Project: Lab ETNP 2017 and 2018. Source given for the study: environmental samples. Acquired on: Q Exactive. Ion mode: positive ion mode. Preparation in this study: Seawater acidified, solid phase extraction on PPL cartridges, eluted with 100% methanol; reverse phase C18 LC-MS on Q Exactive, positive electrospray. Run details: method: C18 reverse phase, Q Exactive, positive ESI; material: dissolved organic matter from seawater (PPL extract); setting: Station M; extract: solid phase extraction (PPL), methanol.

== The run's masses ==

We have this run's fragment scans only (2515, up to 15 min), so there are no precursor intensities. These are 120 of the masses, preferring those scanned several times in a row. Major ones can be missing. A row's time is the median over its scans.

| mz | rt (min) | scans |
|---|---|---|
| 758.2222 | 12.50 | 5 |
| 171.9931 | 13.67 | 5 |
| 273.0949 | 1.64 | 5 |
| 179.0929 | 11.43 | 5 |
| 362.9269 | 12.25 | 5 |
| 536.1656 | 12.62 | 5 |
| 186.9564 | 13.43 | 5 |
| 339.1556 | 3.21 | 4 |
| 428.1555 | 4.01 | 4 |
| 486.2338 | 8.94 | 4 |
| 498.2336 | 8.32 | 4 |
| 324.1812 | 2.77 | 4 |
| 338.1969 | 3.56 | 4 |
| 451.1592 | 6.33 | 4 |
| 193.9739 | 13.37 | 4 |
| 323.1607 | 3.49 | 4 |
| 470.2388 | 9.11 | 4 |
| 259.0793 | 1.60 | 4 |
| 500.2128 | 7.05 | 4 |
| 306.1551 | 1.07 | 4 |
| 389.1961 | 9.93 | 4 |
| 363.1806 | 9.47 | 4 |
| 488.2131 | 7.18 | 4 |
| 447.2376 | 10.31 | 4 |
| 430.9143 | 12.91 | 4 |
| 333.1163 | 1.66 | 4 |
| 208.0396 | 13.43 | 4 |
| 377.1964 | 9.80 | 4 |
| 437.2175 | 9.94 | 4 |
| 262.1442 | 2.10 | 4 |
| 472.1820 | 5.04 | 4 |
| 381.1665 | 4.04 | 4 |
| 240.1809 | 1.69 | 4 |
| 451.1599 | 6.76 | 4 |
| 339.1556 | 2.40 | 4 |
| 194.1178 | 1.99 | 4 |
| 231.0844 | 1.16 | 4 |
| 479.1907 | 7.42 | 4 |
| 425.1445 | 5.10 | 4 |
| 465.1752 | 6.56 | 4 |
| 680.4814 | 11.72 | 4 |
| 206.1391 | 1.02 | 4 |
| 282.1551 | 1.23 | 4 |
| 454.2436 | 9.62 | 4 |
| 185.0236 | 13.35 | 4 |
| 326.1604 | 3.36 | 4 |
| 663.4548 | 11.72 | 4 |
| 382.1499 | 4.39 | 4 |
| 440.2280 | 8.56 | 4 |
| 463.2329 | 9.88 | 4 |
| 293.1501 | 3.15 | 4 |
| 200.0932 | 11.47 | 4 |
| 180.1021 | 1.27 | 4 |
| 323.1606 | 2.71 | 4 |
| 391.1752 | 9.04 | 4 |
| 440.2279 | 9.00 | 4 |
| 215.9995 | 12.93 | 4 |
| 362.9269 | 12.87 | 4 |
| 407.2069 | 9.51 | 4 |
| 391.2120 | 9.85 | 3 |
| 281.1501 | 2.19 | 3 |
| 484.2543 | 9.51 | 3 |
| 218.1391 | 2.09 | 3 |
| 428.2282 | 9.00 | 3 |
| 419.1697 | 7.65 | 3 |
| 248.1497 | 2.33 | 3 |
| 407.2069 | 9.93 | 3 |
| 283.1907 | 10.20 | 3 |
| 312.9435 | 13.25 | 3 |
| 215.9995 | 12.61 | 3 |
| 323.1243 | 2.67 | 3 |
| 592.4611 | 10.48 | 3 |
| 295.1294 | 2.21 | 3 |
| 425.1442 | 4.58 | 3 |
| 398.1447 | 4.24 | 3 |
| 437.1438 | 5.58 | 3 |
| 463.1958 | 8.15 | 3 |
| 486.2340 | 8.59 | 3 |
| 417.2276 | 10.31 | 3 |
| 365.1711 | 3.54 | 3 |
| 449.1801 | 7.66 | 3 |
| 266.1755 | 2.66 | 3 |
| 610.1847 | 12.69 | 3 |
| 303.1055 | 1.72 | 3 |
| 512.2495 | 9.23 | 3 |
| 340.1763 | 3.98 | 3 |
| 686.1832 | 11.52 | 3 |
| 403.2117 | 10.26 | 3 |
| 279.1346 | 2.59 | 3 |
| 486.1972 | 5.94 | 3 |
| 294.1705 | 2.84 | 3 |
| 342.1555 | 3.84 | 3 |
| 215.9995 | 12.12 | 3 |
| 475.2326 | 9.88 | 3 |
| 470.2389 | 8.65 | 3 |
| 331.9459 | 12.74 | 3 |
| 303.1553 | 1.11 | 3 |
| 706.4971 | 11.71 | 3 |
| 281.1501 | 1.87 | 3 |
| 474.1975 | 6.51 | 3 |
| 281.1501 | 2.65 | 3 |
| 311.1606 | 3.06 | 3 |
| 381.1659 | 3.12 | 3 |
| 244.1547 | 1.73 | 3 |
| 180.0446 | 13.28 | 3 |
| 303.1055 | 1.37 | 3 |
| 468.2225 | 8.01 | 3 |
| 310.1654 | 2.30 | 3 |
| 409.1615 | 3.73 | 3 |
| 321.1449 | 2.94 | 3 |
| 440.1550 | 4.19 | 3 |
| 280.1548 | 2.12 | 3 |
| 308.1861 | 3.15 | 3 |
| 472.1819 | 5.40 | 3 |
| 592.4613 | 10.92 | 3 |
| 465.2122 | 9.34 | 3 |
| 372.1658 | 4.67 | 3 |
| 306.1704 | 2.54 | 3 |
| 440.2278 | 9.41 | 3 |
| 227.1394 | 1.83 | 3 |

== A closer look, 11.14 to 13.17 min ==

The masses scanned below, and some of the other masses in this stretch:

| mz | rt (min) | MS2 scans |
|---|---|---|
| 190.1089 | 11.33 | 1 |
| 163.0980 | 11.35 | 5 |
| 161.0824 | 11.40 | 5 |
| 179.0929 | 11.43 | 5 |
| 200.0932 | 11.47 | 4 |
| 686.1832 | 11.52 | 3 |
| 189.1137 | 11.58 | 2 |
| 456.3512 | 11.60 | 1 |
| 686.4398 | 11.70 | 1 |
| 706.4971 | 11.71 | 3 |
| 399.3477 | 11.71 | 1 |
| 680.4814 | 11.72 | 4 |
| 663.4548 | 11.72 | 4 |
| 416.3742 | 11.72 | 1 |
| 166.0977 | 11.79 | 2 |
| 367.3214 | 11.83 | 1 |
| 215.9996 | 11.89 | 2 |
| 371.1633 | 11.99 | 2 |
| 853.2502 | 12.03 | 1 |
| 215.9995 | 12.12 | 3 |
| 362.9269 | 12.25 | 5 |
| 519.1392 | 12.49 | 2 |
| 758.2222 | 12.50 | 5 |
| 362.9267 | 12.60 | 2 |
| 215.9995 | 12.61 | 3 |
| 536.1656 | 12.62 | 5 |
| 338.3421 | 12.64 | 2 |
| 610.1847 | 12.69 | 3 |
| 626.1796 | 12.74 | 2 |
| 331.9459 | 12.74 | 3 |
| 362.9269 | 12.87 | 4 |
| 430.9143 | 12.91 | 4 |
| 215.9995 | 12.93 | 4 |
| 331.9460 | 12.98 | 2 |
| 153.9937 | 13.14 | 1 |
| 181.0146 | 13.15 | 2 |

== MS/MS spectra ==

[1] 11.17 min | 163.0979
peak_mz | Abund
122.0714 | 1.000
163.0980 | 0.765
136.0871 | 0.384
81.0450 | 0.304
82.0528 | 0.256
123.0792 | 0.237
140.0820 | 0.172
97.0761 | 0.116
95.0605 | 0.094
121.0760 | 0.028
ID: Assigned ions: 136.0871 C7H10N3+, 122.0714 C6H8N3+. Composition C8H11N4+; not identified further. Confidence 1.00.

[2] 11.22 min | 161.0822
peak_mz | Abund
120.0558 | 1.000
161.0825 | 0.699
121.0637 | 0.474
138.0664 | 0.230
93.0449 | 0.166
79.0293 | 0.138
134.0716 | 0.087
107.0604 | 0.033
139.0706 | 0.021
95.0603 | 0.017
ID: Composition C8H9N4+; not identified further. Confidence 1.00.

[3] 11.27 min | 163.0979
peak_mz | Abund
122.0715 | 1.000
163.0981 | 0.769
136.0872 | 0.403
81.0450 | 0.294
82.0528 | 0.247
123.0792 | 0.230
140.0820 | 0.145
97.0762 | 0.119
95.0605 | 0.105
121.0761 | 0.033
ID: Peaks explained: 136.0872 C7H10N3+, 122.0715 C6H8N3+. Composition C8H11N4+; not identified further. Confidence 1.00.

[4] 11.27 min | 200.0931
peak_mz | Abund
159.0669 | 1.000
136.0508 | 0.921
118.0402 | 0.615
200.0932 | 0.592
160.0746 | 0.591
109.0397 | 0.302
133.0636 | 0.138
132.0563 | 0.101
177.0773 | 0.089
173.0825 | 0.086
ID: Fragment formulas: 159.0669 C8H7N4+, 132.0563 C7H6N3+, 118.0402 C6H4N3+. Composition C10H10N5+; not identified further. Confidence 0.93.

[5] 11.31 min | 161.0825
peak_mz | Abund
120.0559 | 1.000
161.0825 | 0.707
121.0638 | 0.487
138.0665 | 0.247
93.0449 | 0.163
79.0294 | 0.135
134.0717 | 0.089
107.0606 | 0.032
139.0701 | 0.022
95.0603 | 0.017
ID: Composition C8H9N4+; not identified further. Confidence 1.00.

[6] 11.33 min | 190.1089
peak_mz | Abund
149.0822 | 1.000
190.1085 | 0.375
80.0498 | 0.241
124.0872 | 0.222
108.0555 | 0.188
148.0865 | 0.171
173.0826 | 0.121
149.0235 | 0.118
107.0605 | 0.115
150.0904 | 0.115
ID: Assigned ions: 149.0822 C7H9N4+, 124.0872 C6H10N3+, 80.0498 C5H6N+. Composition C9H12N5+; not identified further. Confidence 0.99.

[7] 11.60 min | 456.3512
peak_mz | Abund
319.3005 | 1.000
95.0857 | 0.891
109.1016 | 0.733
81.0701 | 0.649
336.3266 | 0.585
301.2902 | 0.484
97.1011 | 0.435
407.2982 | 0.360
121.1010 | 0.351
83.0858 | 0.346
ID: Tentative composition C26H50NO3S+. Confidence 0.52.

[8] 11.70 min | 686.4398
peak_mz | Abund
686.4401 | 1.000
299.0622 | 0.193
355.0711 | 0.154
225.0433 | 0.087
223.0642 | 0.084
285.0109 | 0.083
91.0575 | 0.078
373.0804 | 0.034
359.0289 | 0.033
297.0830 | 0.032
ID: Reads as siloxane background ion. Confidence 0.95.

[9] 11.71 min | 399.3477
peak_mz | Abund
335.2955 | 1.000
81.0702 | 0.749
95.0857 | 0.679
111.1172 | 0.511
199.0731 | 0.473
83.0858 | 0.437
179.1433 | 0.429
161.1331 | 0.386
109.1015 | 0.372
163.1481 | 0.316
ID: Tentative composition C24H47O4+. Another ion of the same compound would help confirm this. Confidence 0.80.

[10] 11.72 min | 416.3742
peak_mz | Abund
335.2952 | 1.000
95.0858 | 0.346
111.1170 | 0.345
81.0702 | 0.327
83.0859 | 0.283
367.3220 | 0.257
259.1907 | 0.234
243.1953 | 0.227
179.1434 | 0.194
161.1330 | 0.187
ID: Tentative composition C24H50NO4+. Confidence 0.85.
Structure candidates for C24H46O4 [M+NH4]+, most likely first:
  Dilauroyl peroxide, CCCCCCCCCCCC(=O)OOC(=O)CCCCCCCCCCC: 0.17
  something else: 0.83

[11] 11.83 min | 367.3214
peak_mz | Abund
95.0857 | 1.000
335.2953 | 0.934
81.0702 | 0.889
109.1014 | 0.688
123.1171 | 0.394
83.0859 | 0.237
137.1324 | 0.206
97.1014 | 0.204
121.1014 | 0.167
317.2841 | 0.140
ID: Composition C23H43O3+; not identified further. Confidence 0.99.

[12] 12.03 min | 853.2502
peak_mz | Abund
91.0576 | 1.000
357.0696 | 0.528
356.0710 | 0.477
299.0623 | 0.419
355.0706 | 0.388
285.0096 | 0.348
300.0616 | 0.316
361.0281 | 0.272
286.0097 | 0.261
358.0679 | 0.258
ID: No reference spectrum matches. No formula scored well.

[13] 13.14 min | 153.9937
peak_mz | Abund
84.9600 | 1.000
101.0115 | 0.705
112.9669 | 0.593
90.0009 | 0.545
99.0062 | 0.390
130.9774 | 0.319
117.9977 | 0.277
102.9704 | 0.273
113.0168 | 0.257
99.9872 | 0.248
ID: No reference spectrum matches. No formula scored well.

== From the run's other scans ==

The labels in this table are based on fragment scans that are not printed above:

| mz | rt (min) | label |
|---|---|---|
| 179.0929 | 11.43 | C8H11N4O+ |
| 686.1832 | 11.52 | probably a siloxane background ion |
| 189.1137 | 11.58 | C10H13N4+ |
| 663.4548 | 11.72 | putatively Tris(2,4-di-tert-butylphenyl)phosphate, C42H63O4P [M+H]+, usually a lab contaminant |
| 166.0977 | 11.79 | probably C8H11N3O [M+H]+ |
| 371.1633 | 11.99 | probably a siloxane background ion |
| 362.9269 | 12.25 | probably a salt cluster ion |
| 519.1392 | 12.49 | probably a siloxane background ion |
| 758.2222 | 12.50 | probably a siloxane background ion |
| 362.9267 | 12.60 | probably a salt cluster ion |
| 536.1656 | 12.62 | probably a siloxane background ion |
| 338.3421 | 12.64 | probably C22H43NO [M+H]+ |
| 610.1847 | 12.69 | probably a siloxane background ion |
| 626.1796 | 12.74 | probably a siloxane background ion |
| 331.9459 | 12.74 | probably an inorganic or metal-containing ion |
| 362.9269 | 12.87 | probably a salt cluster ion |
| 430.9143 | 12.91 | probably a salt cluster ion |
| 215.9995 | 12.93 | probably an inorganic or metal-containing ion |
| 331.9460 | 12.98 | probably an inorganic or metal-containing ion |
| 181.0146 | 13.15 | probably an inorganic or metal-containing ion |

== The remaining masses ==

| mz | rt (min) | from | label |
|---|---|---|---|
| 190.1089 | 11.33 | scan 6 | C9H12N5+ |
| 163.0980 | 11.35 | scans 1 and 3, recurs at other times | C8H11N4+ (perhaps background, or a peak's tail) |
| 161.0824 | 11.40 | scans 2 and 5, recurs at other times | C8H9N4+ (perhaps background, or a peak's tail) |
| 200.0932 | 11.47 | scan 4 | C10H10N5+ |
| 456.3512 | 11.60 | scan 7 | tentatively C26H50NO3S+ |
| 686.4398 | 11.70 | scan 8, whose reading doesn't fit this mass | not assigned |
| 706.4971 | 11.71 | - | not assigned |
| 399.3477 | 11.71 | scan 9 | tentatively C24H47O4+ |
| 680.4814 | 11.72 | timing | probably [M+NH4]+ of the molecule that gives 663.4548 (putatively Tris(2,4-di-tert-butylphenyl)phosphate), usually a lab contaminant |
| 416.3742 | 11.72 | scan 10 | tentatively C24H50NO4+ |
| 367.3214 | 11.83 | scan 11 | C23H43O3+ |
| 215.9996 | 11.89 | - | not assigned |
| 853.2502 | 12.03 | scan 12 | not assigned |
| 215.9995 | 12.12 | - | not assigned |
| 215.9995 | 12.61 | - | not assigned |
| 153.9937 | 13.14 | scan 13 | not assigned |

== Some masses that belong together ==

- At 11.72 min, 2 masses probably come from one molecule, putatively Tris(2,4-di-tert-butylphenyl)phosphate (C42H63O4P), usually a lab contaminant: 663.4548 [M+H]+ and 680.4814 [M+NH4]+.